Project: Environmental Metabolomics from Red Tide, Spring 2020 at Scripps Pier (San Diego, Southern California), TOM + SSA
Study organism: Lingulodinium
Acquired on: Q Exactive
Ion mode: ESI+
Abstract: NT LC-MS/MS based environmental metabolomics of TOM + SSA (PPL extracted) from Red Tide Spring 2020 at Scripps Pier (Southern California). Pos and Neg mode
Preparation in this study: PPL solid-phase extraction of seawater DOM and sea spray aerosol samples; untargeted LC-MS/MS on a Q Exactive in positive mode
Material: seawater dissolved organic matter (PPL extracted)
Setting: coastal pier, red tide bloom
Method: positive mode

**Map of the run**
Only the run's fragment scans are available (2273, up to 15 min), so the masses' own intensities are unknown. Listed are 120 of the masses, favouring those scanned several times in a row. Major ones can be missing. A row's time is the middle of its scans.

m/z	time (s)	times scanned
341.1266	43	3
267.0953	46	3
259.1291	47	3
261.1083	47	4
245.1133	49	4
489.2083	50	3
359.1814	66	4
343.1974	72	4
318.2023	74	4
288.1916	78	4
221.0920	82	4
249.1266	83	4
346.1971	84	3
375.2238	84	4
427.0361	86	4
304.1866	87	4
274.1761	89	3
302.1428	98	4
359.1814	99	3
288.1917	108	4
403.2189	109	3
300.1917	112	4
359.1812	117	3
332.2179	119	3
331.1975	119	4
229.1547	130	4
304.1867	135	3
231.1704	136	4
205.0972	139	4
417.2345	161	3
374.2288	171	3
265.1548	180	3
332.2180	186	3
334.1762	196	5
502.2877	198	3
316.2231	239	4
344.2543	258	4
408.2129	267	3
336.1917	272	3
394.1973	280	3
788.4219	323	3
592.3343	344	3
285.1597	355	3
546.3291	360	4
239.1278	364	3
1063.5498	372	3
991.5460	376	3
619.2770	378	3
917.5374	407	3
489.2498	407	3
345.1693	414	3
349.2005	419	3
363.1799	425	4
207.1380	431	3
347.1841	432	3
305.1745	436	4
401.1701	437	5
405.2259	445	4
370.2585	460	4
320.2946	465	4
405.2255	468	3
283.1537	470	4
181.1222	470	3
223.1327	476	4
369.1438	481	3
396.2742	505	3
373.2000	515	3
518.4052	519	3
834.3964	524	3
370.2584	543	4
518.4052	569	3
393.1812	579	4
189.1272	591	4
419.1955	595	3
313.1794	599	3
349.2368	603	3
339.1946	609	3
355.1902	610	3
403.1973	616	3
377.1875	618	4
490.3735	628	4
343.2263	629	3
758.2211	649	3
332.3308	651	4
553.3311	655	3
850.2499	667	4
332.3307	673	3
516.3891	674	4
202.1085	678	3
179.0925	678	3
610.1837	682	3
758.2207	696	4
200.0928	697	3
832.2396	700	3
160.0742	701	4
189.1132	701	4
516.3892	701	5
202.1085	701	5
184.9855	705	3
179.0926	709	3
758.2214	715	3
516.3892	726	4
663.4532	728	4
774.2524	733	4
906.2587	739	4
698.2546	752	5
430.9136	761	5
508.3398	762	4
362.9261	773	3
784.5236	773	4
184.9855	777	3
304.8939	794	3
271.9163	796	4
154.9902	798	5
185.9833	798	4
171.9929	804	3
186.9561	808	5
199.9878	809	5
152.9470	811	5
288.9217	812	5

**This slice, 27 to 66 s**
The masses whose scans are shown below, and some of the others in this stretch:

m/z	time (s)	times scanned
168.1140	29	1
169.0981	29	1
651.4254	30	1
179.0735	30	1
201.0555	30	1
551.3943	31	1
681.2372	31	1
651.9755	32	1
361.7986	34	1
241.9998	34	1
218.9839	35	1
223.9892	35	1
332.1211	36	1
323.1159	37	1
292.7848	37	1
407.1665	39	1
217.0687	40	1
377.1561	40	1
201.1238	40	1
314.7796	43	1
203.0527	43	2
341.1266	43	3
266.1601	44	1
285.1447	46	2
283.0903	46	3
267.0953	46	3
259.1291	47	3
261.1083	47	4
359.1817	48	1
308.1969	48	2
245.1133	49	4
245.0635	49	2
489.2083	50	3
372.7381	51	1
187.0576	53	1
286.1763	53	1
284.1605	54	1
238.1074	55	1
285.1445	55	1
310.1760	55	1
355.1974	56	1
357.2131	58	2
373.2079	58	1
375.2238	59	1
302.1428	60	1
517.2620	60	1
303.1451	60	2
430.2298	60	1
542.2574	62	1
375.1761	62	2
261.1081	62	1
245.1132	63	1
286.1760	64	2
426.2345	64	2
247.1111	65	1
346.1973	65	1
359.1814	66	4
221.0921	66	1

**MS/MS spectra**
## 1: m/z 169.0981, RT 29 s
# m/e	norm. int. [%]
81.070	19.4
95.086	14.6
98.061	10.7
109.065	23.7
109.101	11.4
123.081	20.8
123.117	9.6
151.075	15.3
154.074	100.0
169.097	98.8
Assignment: Low-mass fragments fit 123.081 C8H11O+, 109.065 C7H9O+, 98.061 C5H8NO+, 95.086 C7H11+, 81.070 C6H9+. No formula scored well. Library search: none.

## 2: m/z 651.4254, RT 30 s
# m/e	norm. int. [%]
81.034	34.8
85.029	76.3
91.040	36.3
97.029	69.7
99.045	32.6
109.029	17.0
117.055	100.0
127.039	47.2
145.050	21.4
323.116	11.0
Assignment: Ranked ion formulas (unconfirmed): C40H59O7+ 0.75. If right, neutral C40H58O7, [M+H]+. Under C40H59O7+: assigned ions: 117.055 C5H9O3+, 85.029 C4H5O2+. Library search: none.

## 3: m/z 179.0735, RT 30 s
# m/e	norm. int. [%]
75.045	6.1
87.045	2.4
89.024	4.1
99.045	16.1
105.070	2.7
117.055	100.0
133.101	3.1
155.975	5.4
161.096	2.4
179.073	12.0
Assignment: Level 3: C7H14O3S | [M+H]+ | C[S+](C)CCC(O)CC(=O)[O-] or isomer

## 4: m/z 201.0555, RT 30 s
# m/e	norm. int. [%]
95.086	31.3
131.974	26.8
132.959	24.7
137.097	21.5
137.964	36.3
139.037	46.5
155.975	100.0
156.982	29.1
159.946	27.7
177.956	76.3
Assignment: Comes out with scan 3, and together they fit one molecule, C7H14O3S, as [M+H]+ there and [M+Na]+ here. So this ion is probably C7H14NaO3S+.

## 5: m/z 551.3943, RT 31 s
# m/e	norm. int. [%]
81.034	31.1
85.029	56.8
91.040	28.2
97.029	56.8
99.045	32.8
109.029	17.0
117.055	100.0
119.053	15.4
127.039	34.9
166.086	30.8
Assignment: Low-mass fragments fit 127.039 C6H7O3+, 117.055 C5H9O3+, 99.045 C5H7O2+, 97.029 C5H5O2+, 85.029 C4H5O2+. No formula scored well. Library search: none.

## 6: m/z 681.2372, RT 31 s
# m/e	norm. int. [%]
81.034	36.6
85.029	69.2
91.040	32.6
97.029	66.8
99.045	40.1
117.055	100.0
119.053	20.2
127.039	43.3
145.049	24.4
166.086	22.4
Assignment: Low-mass fragments fit 127.039 C6H7O3+, 117.055 C5H9O3+, 99.045 C5H7O2+, 97.029 C5H5O2+, 85.029 C4H5O2+. No formula scored well. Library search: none.

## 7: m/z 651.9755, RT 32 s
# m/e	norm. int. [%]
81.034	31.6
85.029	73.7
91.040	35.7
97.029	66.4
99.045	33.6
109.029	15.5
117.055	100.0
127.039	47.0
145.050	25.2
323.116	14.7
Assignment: Low-mass fragments fit 127.039 C6H7O3+, 117.055 C5H9O3+, 97.029 C5H5O2+, 91.040 C3H7O3+, 85.029 C4H5O2+. No formula scored well. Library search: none.

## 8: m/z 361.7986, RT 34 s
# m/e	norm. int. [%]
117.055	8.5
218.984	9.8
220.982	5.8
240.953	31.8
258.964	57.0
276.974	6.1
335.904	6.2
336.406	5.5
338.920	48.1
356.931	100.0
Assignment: Likely inorganic or metal-containing ion. (p = 0.65)

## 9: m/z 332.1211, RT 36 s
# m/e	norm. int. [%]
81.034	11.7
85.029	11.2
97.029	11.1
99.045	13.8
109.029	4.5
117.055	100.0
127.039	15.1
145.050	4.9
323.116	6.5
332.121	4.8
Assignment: Low-mass fragments fit 127.039 C6H7O3+, 117.055 C5H9O3+, 99.045 C5H7O2+, 85.029 C4H5O2+, 81.034 C5H5O+. No formula scored well. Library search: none.

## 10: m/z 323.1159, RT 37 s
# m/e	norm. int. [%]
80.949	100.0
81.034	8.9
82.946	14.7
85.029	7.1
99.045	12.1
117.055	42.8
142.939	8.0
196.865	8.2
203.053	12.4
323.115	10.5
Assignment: Best ion formula, uncertain: C13H23O7S+. This ion alone may not settle the call. Much of the strong signal is not assigned to this ion.

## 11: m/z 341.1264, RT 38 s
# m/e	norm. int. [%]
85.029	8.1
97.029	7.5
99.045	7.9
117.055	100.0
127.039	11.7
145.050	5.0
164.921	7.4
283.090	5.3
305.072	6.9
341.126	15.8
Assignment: Fragments: 127.039 C6H7O3+, 117.055 C5H9O3+. Best ion formula, uncertain: C13H25O8S+. (p = 0.75)

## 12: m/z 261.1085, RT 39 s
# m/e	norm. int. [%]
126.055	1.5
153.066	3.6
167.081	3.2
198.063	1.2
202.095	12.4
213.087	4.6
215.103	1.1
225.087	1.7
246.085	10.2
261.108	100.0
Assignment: Assigned product ions: 225.087 C10H13N2O4+, 215.103 C9H15N2O4+, 213.087 C9H13N2O4+, 167.081 C8H11N2O2+, 153.066 C7H9N2O2+, 126.055 C6H8NO2+. Likely formula C10H16N2O6 ([M+H]+, ion C10H17N2O6+). (p = 0.99).
Ranked candidates for C10H16N2O6 [M+H]+: COC1=C(N)CC(O)(CO)C(O)C1=NCC(=O)O (in silico) 0.12; COC1=C(N)C(O)C(O)(CO)CC1=NCC(=O)O (in silico) 0.07; something else 0.81

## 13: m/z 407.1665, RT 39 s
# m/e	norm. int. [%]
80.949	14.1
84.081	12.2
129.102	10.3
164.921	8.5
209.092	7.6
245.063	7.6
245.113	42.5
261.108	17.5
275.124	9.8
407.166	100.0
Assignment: Losses from the precursor: C6H10O5 to 245.113. Assigned ions: 261.108 C10H17N2O6+, 245.113 C10H17N2O5+. Likely formula C16H26N2O10 ([M+H]+, ion C16H27N2O10+). (p = 0.81).
Ranked candidates for C16H26N2O10 [M+H]+: COC1=C(N)CC(O)(COC2C(CO)OC(O)C(O)C2O)CC1=NCC(=O)O (in silico) 0.14; something else 0.86

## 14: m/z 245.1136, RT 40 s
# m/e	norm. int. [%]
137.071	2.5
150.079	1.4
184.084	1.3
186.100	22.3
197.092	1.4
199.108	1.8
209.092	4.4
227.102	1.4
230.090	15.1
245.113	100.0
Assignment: Assigned product ions: 227.102 C10H15N2O4+, 209.092 C10H13N2O3+, 199.108 C9H15N2O3+, 197.092 C9H13N2O3+, 137.071 C7H9N2O+. Ion formula C10H17N2O5+; adduct and structure open. (p = 1.00) Likely class: Carboxylic acids and derivatives.

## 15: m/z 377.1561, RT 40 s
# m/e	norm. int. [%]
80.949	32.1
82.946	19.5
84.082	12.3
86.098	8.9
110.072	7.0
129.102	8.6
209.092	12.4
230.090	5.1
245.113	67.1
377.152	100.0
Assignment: Low-mass fragments fit 110.072 C5H8N3+. No formula scored well. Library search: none.

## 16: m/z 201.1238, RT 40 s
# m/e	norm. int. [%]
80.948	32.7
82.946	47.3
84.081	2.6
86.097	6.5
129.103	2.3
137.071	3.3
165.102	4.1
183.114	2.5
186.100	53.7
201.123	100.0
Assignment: Assigned product ions: 165.102 C9H13N2O+, 137.071 C7H9N2O+, 86.097 C5H12N+. Best ion formula, uncertain: C9H17N2O3+.

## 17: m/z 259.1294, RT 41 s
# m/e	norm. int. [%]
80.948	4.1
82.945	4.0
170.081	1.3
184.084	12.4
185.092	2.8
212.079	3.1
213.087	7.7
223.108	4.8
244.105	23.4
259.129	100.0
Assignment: Peaks explained: 223.108 C11H15N2O3+, 213.087 C9H13N2O4+, 185.092 C8H13N2O3+, 170.081 C8H12NO3+. Likely formula C11H18N2O5 ([M+H]+, ion C11H19N2O5+). (p = 0.99).
Ranked candidates for C11H18N2O5 [M+H]+: aplysiapalythine C, CN=C1CC(O)(CO)CC(NCC(=O)O)=C1OC 0.29; COC1=C(NC=C(O)CO)CC(O)(CO)CC1=N (in silico) 0.06; something else 0.65

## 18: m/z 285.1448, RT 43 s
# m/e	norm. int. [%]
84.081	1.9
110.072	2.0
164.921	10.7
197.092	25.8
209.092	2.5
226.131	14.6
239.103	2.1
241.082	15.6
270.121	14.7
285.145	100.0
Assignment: Fragment formulas: 241.082 C10H13N2O5+, 239.103 C11H15N2O4+, 197.092 C9H13N2O3+. Tentative: Palythene (C13H20N2O5, [M+H]+), CC=CNC1=C(OC)C(=NCC(=O)O)CC(O)(CO)C1, or a close isomer. Alternative with the same formula: CCC=NC1=C(OC)C(=NCC(=O)O)CC(O)(CO)C1.

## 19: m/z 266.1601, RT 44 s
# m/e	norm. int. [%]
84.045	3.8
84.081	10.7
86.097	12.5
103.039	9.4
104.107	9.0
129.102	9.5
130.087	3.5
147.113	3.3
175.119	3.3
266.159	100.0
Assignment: Losses from the precursor: C6H10O5 to 104.107, C6H12O6 to 86.097. Low-mass fragments fit 130.087 C6H12NO2+, 104.107 C5H14NO+, 103.039 C4H7O3+, 86.097 C5H12N+, 84.081 C5H10N+. Possible markers: 104.107 (choline), 86.097 (leucine or isoleucine immonium), 84.081 (lysine or pipecolate immonium). No formula scored well. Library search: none.

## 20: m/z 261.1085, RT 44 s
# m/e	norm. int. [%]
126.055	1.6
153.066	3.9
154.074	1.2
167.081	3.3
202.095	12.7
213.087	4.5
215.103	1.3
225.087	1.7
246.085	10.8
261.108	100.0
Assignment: Fragments: 213.087 C9H13N2O4+, 167.081 C8H11N2O2+, 153.066 C7H9N2O2+. Likely formula C10H16N2O6 ([M+H]+, ion C10H17N2O6+). (p = 0.99).
Ranked candidates for C10H16N2O6 [M+H]+: COC1=C(N)CC(O)(CO)C(O)C1=NCC(=O)O (in silico) 0.12; COC1=C(N)C(O)C(O)(CO)CC1=NCC(=O)O (in silico) 0.07; something else 0.81

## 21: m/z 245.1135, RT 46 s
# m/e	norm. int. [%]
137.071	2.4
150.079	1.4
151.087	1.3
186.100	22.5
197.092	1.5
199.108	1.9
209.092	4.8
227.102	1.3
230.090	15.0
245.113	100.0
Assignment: Fragments: 227.102 C10H15N2O4+, 209.092 C10H13N2O3+, 199.108 C9H15N2O3+, 197.092 C9H13N2O3+, 151.087 C8H11N2O+, 137.071 C7H9N2O+. Ion formula C10H17N2O5+; adduct and structure open. (p = 1.00) Likely class: Carboxylic acids and derivatives.

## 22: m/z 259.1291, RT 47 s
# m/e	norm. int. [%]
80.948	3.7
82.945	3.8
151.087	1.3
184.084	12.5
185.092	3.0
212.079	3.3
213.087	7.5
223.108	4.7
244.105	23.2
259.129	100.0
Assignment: Fragments: 223.108 C11H15N2O3+, 213.087 C9H13N2O4+, 185.092 C8H13N2O3+, 151.087 C8H11N2O+. Likely formula C11H18N2O5 ([M+H]+, ion C11H19N2O5+). (p = 0.99).
Ranked candidates for C11H18N2O5 [M+H]+: aplysiapalythine C, CN=C1CC(O)(CO)CC(NCC(=O)O)=C1OC 0.29; COC1=C(NC=C(O)CO)CC(O)(CO)CC1=N (in silico) 0.06; something else 0.65

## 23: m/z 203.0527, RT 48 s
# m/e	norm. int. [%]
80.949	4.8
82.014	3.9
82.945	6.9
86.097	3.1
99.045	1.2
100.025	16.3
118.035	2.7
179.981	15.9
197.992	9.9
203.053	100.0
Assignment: No formula scored well. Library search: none.

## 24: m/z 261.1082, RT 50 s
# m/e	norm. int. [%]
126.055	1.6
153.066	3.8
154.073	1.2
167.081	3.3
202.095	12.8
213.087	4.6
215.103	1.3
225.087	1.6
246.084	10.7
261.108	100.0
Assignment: Peaks explained: 225.087 C10H13N2O4+, 215.103 C9H15N2O4+, 213.087 C9H13N2O4+, 167.081 C8H11N2O2+, 153.066 C7H9N2O2+, 126.055 C6H8NO2+. Likely formula C10H16N2O6 ([M+H]+, ion C10H17N2O6+). (p = 0.99).
Ranked candidates for C10H16N2O6 [M+H]+: COC1=C(N)CC(O)(CO)C(O)C1=NCC(=O)O (in silico) 0.12; COC1=C(N)C(O)C(O)(CO)CC1=NCC(=O)O (in silico) 0.07; something else 0.81

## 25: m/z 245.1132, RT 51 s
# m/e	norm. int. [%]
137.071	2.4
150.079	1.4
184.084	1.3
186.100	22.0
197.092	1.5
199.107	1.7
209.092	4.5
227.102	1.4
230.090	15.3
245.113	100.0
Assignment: Ion formula C10H17N2O5+; adduct and structure open. (p = 1.00)

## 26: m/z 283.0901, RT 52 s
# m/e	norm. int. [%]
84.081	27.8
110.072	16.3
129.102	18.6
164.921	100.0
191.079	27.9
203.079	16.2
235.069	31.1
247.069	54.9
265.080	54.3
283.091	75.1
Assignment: This mass peaks at the same time as that of scan 12, and the two masses fit one molecule, C10H16N2O6, as [M+H]+ there and [M+Na]+ here. So this ion is probably C10H16N2NaO6+.

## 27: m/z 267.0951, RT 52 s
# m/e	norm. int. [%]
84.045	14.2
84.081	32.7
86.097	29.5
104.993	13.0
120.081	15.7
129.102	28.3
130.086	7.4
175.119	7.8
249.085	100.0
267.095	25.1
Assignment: Losses from the precursor: H2O to 249.085. Fragment formulas: 249.085 C10H14N2NaO4+, 86.097 C5H12N+, 84.081 C5H10N+. Best ion formula, uncertain: C10H16N2NaO5+. (p = 0.53).
Ranked candidates for C10H16N2O5 [M+Na]+: Palythine, COC1=C(NCC(=O)O)CC(O)(CO)CC1=N 0.15; something else 0.85

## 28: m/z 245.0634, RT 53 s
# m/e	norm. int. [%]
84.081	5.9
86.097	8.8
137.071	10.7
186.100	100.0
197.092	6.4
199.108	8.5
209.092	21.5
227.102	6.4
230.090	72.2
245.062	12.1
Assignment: Low-mass fragments fit 137.071 C7H9N2O+. No formula scored well. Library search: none.

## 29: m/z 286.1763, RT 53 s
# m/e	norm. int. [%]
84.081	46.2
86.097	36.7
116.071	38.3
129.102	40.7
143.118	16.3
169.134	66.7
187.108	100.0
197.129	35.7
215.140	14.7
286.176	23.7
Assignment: Fragment formulas: 187.108 C8H15N2O3+, 169.134 C9H17N2O+. Likely formula C13H23N3O4 ([M+H]+, ion C13H24N3O4+). (p = 0.93)

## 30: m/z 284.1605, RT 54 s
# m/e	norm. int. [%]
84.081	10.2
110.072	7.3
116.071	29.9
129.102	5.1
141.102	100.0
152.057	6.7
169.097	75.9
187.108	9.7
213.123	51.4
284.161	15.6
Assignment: Assigned ions: 213.123 C10H17N2O3+, 169.097 C8H13N2O2+, 141.102 C7H13N2O+, 116.071 C5H10NO2+. [M+H]+ of C13H21N3O4; probably Ala-Pro-Pro, CC(N)C(=O)N1CCCC1C(=O)N1CCCC1C(=O)O or a near isomer. (p = 0.71)

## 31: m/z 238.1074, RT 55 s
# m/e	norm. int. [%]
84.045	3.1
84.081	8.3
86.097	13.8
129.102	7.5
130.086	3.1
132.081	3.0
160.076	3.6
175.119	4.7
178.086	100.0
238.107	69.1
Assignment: Losses from the precursor: C2H4O2 to 178.086. Fragment formulas: 178.086 C10H12NO2+, 86.097 C5H12N+, 84.081 C5H10N+. Likely formula C12H15NO4 ([M+H]+, ion C12H16NO4+). (p = 0.87)

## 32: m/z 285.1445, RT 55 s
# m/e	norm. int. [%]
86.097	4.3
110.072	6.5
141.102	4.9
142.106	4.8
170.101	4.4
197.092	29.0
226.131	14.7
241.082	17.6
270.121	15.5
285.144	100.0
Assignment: Fragment formulas: 241.082 C10H13N2O5+, 197.092 C9H13N2O3+. Formula C13H20N2O5, ion [M+H]+. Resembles Palythene (COC1=C(NC=CC)CC(O)(CO)CC1=NCC(=O)O) but not peak for peak; possibly an isomer. Alternative with the same formula: CCC=NC1=C(OC)C(=NCC(=O)O)CC(O)(CO)C1.

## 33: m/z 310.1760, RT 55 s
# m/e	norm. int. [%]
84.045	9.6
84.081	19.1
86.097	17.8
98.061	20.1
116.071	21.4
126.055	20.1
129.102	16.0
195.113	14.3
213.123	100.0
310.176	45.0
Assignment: [M+H]+ of C15H23N3O4; probably Pro-Pro-Pro, O=C(O)C1CCCN1C(=O)C1CCCN1C(=O)C1CCCN1 or a near isomer. (p = 0.75) Likely class: Polypeptides.

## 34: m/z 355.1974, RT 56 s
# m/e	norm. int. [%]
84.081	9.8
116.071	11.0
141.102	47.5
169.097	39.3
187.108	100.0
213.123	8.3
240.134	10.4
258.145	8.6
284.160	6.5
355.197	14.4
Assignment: Peaks explained: 187.108 C8H15N2O3+, 169.097 C8H13N2O2+, 141.102 C7H13N2O+. [M+H]+ of C16H26N4O5; a weak lead is CC(N)C(=O)N1CCCC1C(=O)NC(C)C(=O)N1CCCC1C(=O)O or something close to it. (p = 0.50)

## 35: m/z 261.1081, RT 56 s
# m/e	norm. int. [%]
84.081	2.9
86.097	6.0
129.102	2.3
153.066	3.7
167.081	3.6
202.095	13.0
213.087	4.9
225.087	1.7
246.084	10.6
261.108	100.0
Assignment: Peaks explained: 213.087 C9H13N2O4+, 167.081 C8H11N2O2+, 153.066 C7H9N2O2+, 86.097 C5H12N+. Likely formula C10H16N2O6 ([M+H]+, ion C10H17N2O6+). (p = 0.97).
Ranked candidates for C10H16N2O6 [M+H]+: COC1=C(N)CC(O)(CO)C(O)C1=NCC(=O)O (in silico) 0.12; COC1=C(N)C(O)C(O)(CO)CC1=NCC(=O)O (in silico) 0.07; something else 0.81

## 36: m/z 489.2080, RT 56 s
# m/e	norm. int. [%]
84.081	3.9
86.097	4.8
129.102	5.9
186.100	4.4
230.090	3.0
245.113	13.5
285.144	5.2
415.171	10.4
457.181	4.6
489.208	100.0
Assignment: Low-mass fragments fit 86.097 C5H12N+, 84.081 C5H10N+. Possible markers: 86.097 (leucine or isoleucine immonium), 84.081 (lysine or pipecolate immonium). No formula scored well. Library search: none.

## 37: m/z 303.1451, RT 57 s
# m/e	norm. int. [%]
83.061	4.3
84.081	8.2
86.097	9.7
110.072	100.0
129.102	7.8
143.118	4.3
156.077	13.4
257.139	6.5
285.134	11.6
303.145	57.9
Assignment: Fragment formulas: 156.077 C6H10N3O2+, 110.072 C5H8N3+. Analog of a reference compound (O=C(Cc1ccccc1)NC(Cc1cnc[nH]1)C(=O)O); mass difference +29.0265, +CH3N. So [M+H]+ of C15H18N4O3. The scaffold is a hypothesis.

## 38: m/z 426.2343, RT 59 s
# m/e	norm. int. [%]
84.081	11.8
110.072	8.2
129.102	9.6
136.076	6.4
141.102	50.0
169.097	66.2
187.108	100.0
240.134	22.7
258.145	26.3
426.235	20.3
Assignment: Peaks explained: 187.108 C8H15N2O3+, 169.097 C8H13N2O2+. Best ion formula, uncertain: C19H32N5O6+. (p = 0.51)

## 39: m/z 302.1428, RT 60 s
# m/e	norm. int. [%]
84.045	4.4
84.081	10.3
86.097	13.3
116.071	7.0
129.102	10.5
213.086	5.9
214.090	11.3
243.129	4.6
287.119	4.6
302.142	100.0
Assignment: Likely formula C13H20N2O6 ([M+H]+, ion C13H21N2O6+). The selected precursor is its M+1 isotope peak. (p = 0.72)

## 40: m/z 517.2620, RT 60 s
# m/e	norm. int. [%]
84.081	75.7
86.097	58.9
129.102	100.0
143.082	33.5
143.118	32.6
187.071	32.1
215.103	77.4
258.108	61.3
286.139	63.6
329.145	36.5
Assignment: Low-mass fragments fit 143.118 C7H15N2O+, 143.082 C6H11N2O2+, 86.097 C5H12N+, 84.081 C5H10N+. Possible markers: 86.097 (leucine or isoleucine immonium), 84.081 (lysine or pipecolate immonium). No formula scored well. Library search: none.

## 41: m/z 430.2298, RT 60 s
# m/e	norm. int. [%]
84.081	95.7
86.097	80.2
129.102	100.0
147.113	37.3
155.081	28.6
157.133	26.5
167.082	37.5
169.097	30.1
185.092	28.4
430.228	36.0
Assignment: Low-mass fragments fit 169.097 C8H13N2O2+, 167.082 C8H11N2O2+, 147.113 C6H15N2O2+, 86.097 C5H12N+, 84.081 C5H10N+. Possible markers: 86.097 (leucine or isoleucine immonium), 84.081 (lysine or pipecolate immonium). Ranked ion formulas (unconfirmed): C18H32N5O7+ 0.10. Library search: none.

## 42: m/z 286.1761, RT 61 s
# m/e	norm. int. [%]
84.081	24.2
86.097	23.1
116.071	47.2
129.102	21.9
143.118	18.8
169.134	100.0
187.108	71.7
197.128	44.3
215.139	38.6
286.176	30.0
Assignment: Assigned ions: 187.108 C8H15N2O3+, 169.134 C9H17N2O+. Likely formula C13H23N3O4 ([M+H]+, ion C13H24N3O4+). (p = 0.99)

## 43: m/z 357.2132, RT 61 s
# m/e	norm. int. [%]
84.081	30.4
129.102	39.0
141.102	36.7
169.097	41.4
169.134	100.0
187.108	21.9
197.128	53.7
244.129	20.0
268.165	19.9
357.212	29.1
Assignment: Peaks explained: 197.128 C10H17N2O2+, 187.108 C8H15N2O3+, 169.134 C9H17N2O+, 169.097 C8H13N2O2+, 141.102 C7H13N2O+, 84.081 C5H10N+. Likely formula C16H28N4O5 ([M+H]+, ion C16H29N4O5+). (p = 0.93)

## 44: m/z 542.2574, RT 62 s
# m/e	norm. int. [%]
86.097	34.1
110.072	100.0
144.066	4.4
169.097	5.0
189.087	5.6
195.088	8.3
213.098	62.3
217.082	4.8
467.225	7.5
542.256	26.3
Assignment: Low-mass fragments fit 169.097 C8H13N2O2+, 110.072 C5H8N3+, 86.097 C5H12N+. Possible markers: 110.072 (histidine immonium), 86.097 (leucine or isoleucine immonium). No formula scored well. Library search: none.

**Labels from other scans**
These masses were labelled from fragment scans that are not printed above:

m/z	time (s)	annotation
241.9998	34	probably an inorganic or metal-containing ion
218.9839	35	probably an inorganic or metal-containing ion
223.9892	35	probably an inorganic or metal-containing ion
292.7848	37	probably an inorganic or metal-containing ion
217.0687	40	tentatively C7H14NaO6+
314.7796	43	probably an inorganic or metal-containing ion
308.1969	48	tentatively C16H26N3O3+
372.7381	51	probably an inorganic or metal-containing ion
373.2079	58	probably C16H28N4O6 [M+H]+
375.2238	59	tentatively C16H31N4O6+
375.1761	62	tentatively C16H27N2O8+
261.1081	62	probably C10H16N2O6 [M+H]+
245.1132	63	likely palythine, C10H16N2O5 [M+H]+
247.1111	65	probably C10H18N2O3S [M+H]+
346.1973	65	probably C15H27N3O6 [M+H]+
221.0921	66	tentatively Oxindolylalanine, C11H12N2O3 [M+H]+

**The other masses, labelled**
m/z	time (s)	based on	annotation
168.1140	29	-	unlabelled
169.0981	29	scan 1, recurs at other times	unlabelled (perhaps background, or a peak's tail)
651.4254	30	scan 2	unlabelled
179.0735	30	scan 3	tentatively C[S+](C)CCC(O)CC(=O)[O-] or an isomer, C7H14O3S [M+H]+
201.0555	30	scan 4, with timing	probably [M+Na]+ of the molecule that gives 179.0735 (tentatively C[S+](C)CCC(O)CC(=O)[O-] or an isomer)
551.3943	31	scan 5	unlabelled
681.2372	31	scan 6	unlabelled
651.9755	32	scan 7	unlabelled
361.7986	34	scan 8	probably an inorganic or metal-containing ion
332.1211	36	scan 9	unlabelled
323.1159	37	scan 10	tentatively C13H23O7S+ (the spectrum may be mixed)
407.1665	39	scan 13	probably C16H26N2O10 [M+H]+
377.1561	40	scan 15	unlabelled
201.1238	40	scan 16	tentatively C9H17N2O3+
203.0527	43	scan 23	unlabelled
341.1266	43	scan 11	tentatively C13H25O8S+
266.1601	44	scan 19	unlabelled
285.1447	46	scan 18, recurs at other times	tentatively Palythene or an isomer, C13H20N2O5 [M+H]+ (perhaps background, or a peak's tail)
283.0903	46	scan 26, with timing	probably [M+Na]+ of the molecule that gives 261.1083 (C10H16N2O6)
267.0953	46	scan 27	tentatively C10H16N2NaO5+
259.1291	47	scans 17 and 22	probably C11H18N2O5 [M+H]+
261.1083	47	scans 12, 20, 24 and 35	probably C10H16N2O6 [M+H]+
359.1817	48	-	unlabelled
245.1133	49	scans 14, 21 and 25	C10H17N2O5+
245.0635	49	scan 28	unlabelled
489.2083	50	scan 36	unlabelled
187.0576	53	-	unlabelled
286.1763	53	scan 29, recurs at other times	probably C13H23N3O4 [M+H]+ (perhaps background, or a peak's tail)
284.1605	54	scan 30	likely Ala-Pro-Pro or an isomer, C13H21N3O4 [M+H]+
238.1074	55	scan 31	probably C12H15NO4 [M+H]+
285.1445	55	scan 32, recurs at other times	tentatively Palythene or an isomer, C13H20N2O5 [M+H]+ (perhaps background, or a peak's tail)
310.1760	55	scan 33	likely Pro-Pro-Pro or an isomer, C15H23N3O4 [M+H]+
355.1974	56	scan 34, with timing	tentatively CC(N)C(=O)N1CCCC1C(=O)NC(C)C(=O)N1CCCC1C(=O)O or an isomer, C16H26N4O5 [M+H]+, though it may just be [M+H-H2O]+ of the molecule that gives 373.2079 (C16H28N4O6)
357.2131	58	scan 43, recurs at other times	probably C16H28N4O5 [M+H]+ (perhaps background, or a peak's tail)
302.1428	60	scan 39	perhaps an isotope peak of C13H21N2O6+
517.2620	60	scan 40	unlabelled
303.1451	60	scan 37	probably C15H18N4O3 [M+H]+
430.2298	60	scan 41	unlabelled
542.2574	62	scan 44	unlabelled
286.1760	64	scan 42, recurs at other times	probably C13H23N3O4 [M+H]+ (perhaps background, or a peak's tail)
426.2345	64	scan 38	tentatively C19H32N5O6+
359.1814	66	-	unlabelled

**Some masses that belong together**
- At 30 s, 2 masses probably come from one molecule, tentatively C[S+](C)CCC(O)CC(=O)[O-] or an isomer (C7H14O3S): 179.0735 [M+H]+ and 201.0555 [M+Na]+.
- At 47 s, 2 masses probably come from one molecule, C10H16N2O6: 261.1083 [M+H]+ and 283.0903 [M+Na]+.